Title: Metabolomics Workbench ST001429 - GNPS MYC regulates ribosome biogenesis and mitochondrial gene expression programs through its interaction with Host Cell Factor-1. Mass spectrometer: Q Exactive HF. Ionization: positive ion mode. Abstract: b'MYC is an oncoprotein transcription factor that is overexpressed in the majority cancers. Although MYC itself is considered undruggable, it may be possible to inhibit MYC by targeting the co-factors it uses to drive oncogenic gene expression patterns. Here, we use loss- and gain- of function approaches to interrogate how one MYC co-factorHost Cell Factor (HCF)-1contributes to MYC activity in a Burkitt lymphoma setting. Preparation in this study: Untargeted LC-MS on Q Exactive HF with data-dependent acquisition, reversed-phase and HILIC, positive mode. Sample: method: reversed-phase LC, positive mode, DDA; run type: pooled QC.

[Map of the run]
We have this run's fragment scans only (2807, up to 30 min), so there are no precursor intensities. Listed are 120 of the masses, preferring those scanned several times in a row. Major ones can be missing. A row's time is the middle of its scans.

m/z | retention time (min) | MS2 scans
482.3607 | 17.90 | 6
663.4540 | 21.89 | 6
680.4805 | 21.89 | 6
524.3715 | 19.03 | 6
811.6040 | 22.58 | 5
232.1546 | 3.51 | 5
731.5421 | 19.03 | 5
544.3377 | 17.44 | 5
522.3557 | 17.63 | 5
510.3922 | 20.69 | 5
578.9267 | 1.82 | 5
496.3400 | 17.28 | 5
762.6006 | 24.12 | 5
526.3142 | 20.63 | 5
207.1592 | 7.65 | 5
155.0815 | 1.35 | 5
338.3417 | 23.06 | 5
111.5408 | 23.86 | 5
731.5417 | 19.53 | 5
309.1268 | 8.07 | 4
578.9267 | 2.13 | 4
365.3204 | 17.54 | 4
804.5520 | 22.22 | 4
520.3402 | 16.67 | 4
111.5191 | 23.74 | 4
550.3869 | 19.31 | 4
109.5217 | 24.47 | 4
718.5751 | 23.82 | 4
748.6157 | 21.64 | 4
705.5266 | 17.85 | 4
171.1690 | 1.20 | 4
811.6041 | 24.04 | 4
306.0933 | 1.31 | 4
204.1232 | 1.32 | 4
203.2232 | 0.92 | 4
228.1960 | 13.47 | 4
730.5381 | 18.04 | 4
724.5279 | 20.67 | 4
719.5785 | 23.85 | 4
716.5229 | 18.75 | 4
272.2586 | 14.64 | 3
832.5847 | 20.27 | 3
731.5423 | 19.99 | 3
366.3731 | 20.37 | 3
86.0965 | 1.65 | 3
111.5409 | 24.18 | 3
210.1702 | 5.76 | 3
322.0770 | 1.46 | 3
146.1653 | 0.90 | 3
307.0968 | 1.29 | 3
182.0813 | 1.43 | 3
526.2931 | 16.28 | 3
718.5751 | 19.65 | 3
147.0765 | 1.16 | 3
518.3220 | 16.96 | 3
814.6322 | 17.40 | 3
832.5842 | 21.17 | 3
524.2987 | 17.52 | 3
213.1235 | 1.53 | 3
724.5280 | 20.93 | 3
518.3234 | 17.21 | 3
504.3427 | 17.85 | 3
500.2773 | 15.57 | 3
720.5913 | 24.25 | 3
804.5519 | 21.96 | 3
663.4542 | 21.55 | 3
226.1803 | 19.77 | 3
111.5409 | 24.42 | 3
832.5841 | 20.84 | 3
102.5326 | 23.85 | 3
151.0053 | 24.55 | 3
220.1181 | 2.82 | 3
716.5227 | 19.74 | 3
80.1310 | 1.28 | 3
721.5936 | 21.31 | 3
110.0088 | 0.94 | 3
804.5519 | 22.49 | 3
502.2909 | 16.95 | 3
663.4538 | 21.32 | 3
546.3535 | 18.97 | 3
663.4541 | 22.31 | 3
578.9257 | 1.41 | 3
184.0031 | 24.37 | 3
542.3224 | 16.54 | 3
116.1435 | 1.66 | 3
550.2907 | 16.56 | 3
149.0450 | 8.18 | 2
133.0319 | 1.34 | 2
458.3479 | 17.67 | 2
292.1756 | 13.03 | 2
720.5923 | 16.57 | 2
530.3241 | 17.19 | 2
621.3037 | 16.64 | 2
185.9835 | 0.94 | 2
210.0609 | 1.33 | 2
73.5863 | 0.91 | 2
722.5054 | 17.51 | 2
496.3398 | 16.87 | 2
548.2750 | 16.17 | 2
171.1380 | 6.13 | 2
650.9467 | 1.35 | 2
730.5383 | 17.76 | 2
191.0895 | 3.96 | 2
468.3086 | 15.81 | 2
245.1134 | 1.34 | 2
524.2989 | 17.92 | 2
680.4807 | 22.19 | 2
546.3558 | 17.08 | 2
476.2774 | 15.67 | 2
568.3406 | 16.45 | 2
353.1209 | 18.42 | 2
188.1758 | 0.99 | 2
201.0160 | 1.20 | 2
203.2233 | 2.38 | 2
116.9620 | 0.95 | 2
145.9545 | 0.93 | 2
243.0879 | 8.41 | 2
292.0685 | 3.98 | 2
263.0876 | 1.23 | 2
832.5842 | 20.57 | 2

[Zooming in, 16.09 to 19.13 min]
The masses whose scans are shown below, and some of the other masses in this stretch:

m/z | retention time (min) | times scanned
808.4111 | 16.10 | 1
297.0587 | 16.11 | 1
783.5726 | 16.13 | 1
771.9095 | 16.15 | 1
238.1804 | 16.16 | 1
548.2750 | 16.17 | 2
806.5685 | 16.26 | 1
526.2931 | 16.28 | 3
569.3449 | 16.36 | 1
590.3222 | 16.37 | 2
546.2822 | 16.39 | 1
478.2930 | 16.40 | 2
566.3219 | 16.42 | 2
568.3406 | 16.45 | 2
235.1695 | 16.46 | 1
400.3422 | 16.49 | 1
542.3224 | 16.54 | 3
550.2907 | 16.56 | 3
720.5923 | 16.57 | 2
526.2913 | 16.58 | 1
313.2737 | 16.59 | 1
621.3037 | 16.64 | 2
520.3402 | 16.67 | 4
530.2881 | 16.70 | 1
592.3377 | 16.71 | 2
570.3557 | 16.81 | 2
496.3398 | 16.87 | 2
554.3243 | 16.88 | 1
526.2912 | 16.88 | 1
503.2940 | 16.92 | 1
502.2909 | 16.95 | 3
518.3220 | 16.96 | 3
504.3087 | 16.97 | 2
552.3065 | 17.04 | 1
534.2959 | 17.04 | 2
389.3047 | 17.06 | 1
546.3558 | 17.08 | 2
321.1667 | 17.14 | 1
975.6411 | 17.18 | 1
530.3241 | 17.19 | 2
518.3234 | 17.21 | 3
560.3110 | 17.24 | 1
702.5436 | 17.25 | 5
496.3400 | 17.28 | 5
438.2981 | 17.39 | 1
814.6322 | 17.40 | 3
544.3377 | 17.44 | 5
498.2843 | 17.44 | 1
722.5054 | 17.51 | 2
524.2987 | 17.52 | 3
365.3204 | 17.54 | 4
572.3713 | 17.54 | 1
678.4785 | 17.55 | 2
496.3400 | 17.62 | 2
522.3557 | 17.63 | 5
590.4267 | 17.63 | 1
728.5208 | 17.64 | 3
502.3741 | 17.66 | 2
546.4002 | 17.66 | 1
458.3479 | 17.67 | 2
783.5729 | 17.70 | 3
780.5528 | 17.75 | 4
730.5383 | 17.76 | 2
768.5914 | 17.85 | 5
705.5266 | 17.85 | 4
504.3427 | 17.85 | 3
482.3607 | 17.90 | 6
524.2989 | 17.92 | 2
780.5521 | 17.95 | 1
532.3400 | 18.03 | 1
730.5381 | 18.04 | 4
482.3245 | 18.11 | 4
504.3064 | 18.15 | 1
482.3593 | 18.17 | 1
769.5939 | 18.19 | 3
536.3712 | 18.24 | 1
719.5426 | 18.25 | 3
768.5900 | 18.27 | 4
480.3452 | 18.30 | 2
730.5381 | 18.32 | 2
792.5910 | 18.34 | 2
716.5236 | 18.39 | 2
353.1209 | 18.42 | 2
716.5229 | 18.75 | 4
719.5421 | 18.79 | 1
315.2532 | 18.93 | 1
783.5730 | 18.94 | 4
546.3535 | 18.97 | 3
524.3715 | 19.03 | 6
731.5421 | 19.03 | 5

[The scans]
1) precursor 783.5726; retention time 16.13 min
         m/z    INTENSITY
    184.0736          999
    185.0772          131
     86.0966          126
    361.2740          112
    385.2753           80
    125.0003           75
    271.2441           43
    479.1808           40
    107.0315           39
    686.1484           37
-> Tentative composition C42H82NNaO8P+. What was isolated is the M+1 isotope of that ion.

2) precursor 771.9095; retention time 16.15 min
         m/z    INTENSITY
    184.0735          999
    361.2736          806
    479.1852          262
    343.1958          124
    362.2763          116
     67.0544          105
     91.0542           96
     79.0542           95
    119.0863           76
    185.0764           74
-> By mass alone: 91.0542 C7H7+, 79.0542 C6H7+, 67.0544 C5H7+.

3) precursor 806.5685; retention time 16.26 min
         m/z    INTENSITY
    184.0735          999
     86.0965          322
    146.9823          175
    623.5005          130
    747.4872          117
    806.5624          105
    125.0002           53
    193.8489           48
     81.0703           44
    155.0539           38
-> Likely formula C46H80NO8P ([M+H]+, ion C46H81NO8P+). Likely class: Glycerophospholipids.

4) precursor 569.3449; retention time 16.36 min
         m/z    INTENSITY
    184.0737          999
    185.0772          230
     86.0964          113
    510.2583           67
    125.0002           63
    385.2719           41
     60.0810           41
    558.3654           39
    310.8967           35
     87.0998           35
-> Likely the lipid LPC 22:6 (C30H50NO7P, [M+H]+). What was isolated is the M+1 isotope of that ion.

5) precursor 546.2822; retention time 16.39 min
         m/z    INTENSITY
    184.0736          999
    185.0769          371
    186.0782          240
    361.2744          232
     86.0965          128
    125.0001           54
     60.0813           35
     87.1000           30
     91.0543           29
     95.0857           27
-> Tentatively the lipid LPS 20:4 (C26H44NO9P, [M+H]+).

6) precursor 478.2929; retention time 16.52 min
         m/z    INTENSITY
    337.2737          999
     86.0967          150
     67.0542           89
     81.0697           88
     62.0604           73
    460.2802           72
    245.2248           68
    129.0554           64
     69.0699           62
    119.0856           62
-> Assigned product ions: 337.2737 C21H37O3+, 81.0697 C6H9+, 67.0542 C5H7+, 62.0604 C2H8NO+. LPE 18:2, C23H44NO7P, [M+H]+; lysophosphatidylethanolamine by its class-specific fragments. The chain is known only by its carbons and double bonds.

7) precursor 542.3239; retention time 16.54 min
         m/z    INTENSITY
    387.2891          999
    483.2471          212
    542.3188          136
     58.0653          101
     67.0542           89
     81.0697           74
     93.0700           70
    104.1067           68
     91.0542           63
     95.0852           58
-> Likely formula C26H50NO7P ([M+Na]+, ion C26H50NNaO7P+). Likely class: Glycerophospholipids. A better scan would help confirm this.

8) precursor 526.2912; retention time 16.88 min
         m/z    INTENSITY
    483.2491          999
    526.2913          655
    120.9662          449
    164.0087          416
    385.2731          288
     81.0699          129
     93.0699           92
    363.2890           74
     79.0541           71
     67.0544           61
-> Fragment formulas: 483.2491 C23H41NaO7P+, 164.0087 C2H8NNaO4P+. Lipid LPE 20:3 (C25H46NO7P, [M+Na]+); chains and positions are not fixed.

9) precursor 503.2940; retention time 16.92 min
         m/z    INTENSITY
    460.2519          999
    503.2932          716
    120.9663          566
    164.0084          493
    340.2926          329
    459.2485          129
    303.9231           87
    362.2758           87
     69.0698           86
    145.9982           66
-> Composition C23H46NNaO7P+; not identified further. What was isolated is the M+1 isotope of that ion.

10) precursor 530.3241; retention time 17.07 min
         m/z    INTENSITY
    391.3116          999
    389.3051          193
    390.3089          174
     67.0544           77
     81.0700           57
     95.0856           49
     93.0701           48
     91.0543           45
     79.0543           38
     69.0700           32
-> Losses from the precursor: C2H8NO4P to 389.3051. Tentative composition C27H49NO7P+.

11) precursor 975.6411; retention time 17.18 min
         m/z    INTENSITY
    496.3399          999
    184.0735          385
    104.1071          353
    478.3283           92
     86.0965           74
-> By mass alone: 104.1071 C5H14NO+, 86.0965 C5H12N+. Commonly read as 104.1071 (choline), though other structures fit.

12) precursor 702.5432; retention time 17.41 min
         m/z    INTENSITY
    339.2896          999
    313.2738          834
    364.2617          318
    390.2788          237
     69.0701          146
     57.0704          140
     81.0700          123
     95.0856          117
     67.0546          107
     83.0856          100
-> Fragment formulas: 339.2896 C21H39O3+, 313.2738 C19H37O3+. Lipid PE O-34:2 (C39H76NO7P, [M+H]+); chains and positions are not fixed.

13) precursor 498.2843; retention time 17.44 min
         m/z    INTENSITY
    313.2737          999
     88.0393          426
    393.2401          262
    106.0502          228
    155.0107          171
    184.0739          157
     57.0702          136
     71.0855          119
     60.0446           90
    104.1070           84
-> Tentatively the lipid LPS 16:0 (C22H44NO9P, [M+H]+).

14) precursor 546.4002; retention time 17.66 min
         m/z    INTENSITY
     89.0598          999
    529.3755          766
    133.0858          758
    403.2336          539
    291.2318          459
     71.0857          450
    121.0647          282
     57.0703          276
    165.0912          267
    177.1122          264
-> Tentatively CCCCCCCCCc1ccc(OCCOCCOCCOCCOCCOCCOCCO)cc1 or a related isomer (C29H52O8, [M+NH4]+). Likely class: Benzene and substituted derivatives.
Ranked candidates for C29H52O8 [M+NH4]+:
CCCCCCCCCc1ccc(OCCOCCOCCOCCOCCOCCOCCO)cc1 (0.21)
CCCCCCC(C)(C)c1ccc(OCCOCCOCCOCCOCCOCCOCCO)cc1 (0.18)
none of these (0.61)

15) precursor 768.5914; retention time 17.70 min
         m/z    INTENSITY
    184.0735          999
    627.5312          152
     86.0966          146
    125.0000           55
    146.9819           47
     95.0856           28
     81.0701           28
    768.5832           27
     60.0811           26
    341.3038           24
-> Assigned ions: 184.0735 C5H15NO4P+, 125.0000 C2H6O4P+, 86.0966 C5H12N+. Tentative composition C44H83NO7P+. Likely class: Glycerophospholipids.

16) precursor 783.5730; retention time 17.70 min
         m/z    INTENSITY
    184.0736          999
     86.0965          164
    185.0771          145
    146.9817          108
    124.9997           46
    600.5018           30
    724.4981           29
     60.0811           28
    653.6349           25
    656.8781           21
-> Tentative composition C42H82NNaO8P+. Likely class: Glycerophospholipids. What was isolated is the M+1 isotope of that ion.

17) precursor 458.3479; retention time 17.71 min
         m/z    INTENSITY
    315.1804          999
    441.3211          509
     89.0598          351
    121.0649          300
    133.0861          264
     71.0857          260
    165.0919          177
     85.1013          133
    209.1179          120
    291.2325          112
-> Losses from the precursor: NH3 to 441.3211. Tentatively CCCCCCC(C)(C)c1ccc(OCCOCCOCCOCCOCCO)cc1 or a related isomer (C25H44O6, [M+NH4]+). Likely class: Benzene and substituted derivatives.
Ranked candidates for C25H44O6 [M+NH4]+:
CCCCCCC(C)(C)c1ccc(OCCOCCOCCOCCOCCO)cc1 (0.40)
CCCCCCCCCc1ccc(OCCOCCOCCOCCOCCO)cc1 (0.12)
CCC(C)CCC(CC)c1ccc(OCCOCCOCCOCCOCCO)cc1 (0.03)
none of these (0.45)

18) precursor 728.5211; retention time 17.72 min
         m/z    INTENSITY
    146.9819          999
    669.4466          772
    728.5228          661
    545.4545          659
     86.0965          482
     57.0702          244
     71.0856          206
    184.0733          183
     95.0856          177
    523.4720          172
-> Losses from the precursor: C3H9N to 669.4466. Assigned ions: 669.4466 C35H67NaO8P+, 146.9819 C2H5NaO4P+. Likely formula C38H76NO8P ([M+Na]+, ion C38H76NNaO8P+).

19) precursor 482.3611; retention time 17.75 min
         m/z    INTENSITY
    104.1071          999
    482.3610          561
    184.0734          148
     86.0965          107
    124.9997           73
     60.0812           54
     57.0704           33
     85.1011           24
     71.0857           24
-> Fragment formulas: 184.0734 C5H15NO4P+, 104.1071 C5H14NO+. LPC O-16:0, C24H52NO6P, [M+H]+ (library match). Branching and the place of the chain on the backbone are not determined.

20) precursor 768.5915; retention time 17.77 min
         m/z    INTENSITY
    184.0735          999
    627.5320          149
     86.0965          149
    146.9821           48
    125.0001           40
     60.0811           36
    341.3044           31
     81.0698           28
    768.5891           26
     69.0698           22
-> Tentative composition C44H83NO7P+. Likely class: Glycerophospholipids.

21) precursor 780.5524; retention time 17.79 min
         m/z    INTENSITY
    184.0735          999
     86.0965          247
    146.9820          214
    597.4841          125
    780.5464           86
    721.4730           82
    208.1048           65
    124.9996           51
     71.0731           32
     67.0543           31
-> Likely the lipid PC 36:5 (C44H78NO8P, [M+H]+).

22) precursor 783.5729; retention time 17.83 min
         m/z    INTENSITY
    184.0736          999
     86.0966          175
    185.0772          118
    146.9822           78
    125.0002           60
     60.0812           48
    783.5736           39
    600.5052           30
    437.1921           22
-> Tentative composition C42H82NNaO8P+. What was isolated is the M+1 isotope of that ion.

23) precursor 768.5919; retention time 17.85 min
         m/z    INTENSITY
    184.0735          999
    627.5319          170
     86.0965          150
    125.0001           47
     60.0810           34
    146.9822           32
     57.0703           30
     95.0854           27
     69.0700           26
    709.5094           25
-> Fragment formulas: 184.0735 C5H15NO4P+, 86.0965 C5H12N+. Tentative composition C44H83NO7P+.

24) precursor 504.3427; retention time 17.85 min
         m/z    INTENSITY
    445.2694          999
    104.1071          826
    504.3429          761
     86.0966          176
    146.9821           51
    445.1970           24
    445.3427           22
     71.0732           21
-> Comes out with scan 19, and the two masses fit one molecule, C24H52NO6P, as [M+H]+ there and [M+Na]+ here. Losses from the precursor: C3H9N to 445.2694. Tentatively the lipid LPC O-16:0 (C24H52NO6P, [M+Na]+).

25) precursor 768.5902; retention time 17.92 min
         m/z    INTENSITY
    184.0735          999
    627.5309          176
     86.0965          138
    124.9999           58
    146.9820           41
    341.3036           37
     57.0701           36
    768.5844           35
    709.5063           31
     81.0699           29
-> Tentative composition C44H83NO7P+. Likely class: Glycerophospholipids.

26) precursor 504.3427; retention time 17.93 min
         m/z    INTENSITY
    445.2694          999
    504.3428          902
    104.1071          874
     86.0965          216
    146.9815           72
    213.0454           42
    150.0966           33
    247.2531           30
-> Comes out with scan 19, and together they fit one molecule, C24H52NO6P, as [M+H]+ there and [M+Na]+ here. Losses from the precursor: C3H9N to 445.2694. Fragments: 445.2694 C21H43NaO6P+, 104.1071 C5H14NO+, 86.0965 C5H12N+. Tentatively the lipid LPC O-16:0 (C24H52NO6P, [M+Na]+).

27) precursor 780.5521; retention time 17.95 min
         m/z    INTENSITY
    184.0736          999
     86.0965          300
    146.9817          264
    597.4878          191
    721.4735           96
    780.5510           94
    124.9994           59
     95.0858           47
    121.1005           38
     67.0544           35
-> Likely the lipid PC 36:5 (C44H78NO8P, [M+H]+).

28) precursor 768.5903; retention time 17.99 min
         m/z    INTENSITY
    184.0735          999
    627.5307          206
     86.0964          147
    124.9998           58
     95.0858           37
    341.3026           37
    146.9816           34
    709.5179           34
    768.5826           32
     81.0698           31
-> Tentative composition C44H83NO7P+. Likely class: Glycerophospholipids.

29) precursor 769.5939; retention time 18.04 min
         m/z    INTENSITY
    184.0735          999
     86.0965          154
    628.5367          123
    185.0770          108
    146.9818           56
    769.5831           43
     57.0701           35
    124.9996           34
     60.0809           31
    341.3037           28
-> Likely the lipid PC O-36:4 (C44H82NO7P, [M+H]+). What was isolated is the M+1 isotope of that ion.

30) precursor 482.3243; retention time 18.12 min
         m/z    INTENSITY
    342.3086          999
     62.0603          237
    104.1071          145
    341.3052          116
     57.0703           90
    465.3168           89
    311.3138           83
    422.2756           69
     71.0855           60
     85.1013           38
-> Losses from the precursor: C2H8NO4P to 341.3052. Tentative composition C23H49NO7P+.

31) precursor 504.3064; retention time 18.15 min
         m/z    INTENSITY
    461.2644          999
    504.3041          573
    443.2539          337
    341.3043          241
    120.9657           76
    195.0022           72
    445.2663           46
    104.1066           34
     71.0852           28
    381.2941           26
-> Assigned product ions: 461.2644 C21H43NaO7P+, 443.2539 C21H41NaO6P+, 195.0022 C3H9NaO6P+. [M+Na]+ of LPE 18:0, C23H48NO7P; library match, given at the level the spectrum supports. Branching and the place of the chain on the backbone are not determined. Belongs to lysophosphatidylethanolamine.

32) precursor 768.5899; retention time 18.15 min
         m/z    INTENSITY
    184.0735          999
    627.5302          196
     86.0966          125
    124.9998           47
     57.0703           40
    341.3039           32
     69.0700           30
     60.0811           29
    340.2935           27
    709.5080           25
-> Assigned ions: 184.0735 C5H15NO4P+, 124.9998 C2H6O4P+, 86.0966 C5H12N+. Tentative composition C44H83NO7P+. Likely class: Glycerophospholipids.

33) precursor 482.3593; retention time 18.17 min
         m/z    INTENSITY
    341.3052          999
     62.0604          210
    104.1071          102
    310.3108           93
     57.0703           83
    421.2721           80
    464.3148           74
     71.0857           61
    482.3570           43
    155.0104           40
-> Assigned product ions: 341.3052 C21H41O3+, 62.0604 C2H8NO+. Tentatively the lipid LPC O-16:0 (C24H52NO6P, [M+H]+).

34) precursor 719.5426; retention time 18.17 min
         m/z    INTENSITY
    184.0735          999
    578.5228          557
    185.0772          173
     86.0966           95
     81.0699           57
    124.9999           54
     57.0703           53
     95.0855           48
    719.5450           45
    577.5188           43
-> Losses from the precursor: C2H8NO4P to 578.5228. By mass alone: 86.0966 C5H12N+, 81.0699 C6H9+, 57.0703 C4H9+.

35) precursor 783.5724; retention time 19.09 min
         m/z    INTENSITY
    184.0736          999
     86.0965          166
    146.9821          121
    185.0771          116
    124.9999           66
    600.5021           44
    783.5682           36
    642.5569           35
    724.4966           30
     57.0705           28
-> Tentative composition C42H82NNaO8P+. What was isolated is the M+1 isotope of that ion.

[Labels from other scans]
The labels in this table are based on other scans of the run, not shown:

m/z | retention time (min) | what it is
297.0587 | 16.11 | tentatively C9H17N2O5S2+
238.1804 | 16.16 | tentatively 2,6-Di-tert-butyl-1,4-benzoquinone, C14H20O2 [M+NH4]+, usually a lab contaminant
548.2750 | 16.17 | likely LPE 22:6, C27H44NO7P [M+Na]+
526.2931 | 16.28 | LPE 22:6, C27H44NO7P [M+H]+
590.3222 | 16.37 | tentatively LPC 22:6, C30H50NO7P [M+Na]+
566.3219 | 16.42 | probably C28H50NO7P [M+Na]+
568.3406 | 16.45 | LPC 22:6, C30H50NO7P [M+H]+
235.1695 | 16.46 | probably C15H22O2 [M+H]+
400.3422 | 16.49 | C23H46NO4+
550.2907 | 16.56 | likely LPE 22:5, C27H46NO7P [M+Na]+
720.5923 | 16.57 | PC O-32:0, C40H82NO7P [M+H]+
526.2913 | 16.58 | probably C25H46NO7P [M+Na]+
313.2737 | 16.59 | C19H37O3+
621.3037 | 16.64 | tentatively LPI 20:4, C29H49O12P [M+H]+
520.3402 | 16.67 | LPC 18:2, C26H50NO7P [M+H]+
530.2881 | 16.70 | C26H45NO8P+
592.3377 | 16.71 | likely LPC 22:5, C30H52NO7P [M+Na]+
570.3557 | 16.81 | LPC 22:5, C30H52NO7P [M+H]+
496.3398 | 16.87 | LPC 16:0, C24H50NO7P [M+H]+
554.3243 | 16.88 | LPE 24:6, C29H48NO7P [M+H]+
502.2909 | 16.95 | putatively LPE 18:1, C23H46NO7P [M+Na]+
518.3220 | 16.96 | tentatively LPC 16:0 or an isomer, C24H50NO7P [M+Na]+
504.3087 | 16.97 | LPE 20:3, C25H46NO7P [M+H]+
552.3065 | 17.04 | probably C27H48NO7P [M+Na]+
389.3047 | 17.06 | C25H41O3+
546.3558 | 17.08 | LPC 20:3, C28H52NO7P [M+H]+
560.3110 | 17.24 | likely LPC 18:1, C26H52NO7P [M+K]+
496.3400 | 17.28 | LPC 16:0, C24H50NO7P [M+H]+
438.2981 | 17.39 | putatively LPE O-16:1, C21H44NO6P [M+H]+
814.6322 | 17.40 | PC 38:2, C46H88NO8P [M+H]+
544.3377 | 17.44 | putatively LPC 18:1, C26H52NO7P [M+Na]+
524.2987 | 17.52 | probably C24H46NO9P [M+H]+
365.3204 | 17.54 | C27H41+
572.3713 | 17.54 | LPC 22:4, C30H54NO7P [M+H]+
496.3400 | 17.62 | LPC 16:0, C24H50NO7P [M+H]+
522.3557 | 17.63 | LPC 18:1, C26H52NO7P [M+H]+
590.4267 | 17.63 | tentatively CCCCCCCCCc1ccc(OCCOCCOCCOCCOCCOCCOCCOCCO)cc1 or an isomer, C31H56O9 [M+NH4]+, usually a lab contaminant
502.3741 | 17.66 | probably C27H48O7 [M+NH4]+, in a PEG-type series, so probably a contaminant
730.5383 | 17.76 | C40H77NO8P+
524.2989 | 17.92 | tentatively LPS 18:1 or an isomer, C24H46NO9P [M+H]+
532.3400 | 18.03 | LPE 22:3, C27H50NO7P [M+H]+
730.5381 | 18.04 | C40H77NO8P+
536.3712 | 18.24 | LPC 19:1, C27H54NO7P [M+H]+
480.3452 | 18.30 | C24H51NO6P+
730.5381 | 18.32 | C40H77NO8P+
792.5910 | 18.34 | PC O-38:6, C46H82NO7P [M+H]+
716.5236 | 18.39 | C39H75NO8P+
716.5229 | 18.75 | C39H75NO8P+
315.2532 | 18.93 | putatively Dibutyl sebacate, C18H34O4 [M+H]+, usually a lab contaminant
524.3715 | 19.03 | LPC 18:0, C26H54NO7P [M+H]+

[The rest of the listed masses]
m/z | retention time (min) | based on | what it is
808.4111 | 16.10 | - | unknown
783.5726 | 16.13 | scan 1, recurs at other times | perhaps an isotope peak of C42H82NNaO8P+ (perhaps background, or a peak's tail)
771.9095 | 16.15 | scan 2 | unknown
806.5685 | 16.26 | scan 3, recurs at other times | probably C46H80NO8P [M+H]+ (perhaps background, or a peak's tail)
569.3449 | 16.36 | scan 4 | perhaps an isotope peak of C30H51NO7P+
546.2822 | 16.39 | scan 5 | tentatively LPS 20:4, C26H44NO9P [M+H]+
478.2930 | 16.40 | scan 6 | LPE 18:2, C23H44NO7P [M+H]+
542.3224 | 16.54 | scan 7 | probably C26H50NO7P [M+Na]+
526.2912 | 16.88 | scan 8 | LPE 20:3, C25H46NO7P [M+Na]+
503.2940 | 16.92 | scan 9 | perhaps an isotope peak of C23H46NNaO7P+
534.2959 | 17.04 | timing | probably [M+K]+ of the molecule that gives 518.3220 (tentatively LPC 16:0 or an isomer)
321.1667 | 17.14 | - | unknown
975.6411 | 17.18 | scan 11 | unknown
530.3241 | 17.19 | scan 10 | tentatively C27H49NO7P+
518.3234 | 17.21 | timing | probably [M+Na]+ of the molecule that gives 496.3400 (LPC 16:0)
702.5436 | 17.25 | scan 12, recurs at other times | PE O-34:2, C39H76NO7P [M+H]+ (perhaps background, or a peak's tail)
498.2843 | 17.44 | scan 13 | tentatively LPS 16:0, C22H44NO9P [M+H]+
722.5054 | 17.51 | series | likely an ethoxylated polymer, one of a series with steps of C2H4O
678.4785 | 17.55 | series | likely an ethoxylated polymer, one of a series with steps of C2H4O
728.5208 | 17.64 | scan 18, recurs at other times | probably C38H76NO8P [M+Na]+ (perhaps background, or a peak's tail)
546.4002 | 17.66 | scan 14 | tentatively CCCCCCCCCc1ccc(OCCOCCOCCOCCOCCOCCOCCO)cc1 or an isomer, C29H52O8 [M+NH4]+, usually a lab contaminant
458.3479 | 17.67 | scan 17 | tentatively CCCCCCC(C)(C)c1ccc(OCCOCCOCCOCCOCCO)cc1 or an isomer, C25H44O6 [M+NH4]+, usually a lab contaminant
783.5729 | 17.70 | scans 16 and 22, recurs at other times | perhaps an isotope peak of C42H82NNaO8P+ (perhaps background, or a peak's tail)
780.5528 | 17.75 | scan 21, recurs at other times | likely PC 36:5, C44H78NO8P [M+H]+ (perhaps background, or a peak's tail)
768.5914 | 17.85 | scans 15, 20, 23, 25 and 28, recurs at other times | tentatively C44H83NO7P+ (perhaps background, or a peak's tail)
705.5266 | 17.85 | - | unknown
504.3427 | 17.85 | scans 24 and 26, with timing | probably [M+Na]+ of the molecule that gives 482.3607 (putatively LPC O-16:0)
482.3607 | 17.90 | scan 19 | putatively LPC O-16:0, C24H52NO6P [M+H]+
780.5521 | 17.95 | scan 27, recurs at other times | likely PC 36:5, C44H78NO8P [M+H]+ (perhaps background, or a peak's tail)
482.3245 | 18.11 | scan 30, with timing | probably [M+H]+ of the molecule that gives 504.3064 (putatively LPE 18:0)
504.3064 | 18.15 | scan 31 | putatively LPE 18:0, C23H48NO7P [M+Na]+
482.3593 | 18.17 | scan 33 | tentatively LPC O-16:0, C24H52NO6P [M+H]+
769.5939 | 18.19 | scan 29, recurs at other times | perhaps an isotope peak of C44H83NO7P+ (perhaps background, or a peak's tail)
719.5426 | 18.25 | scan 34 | unknown
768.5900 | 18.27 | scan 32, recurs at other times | tentatively C44H83NO7P+ (perhaps background, or a peak's tail)
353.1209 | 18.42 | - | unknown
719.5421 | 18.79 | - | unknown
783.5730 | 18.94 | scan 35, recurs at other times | perhaps an isotope peak of C42H82NNaO8P+ (perhaps background, or a peak's tail)
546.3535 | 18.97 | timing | probably [M+Na]+ of the molecule that gives 524.3715 (LPC 18:0)
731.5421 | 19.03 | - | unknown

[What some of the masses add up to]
- At 16.96 min, 2 masses probably come from one molecule, tentatively LPC 16:0 or an isomer (C24H50NO7P): 518.3220 [M+Na]+ and 534.2959 [M+K]+.
- At 17.28 min, 2 masses probably come from one molecule, LPC 16:0 (C24H50NO7P): 496.3400 [M+H]+ and 518.3234 [M+Na]+.
- At 17.90 min, 2 masses probably come from one molecule, putatively LPC O-16:0 (C24H52NO6P): 482.3607 [M+H]+ and 504.3427 [M+Na]+.
- At 18.15 min, 2 masses probably come from one molecule, putatively LPE 18:0 (C23H48NO7P): 504.3064 [M+Na]+ and 482.3245 [M+H]+.
- At 19.03 min, 2 masses probably come from one molecule, LPC 18:0 (C26H54NO7P): 524.3715 [M+H]+ and 546.3535 [M+Na]+.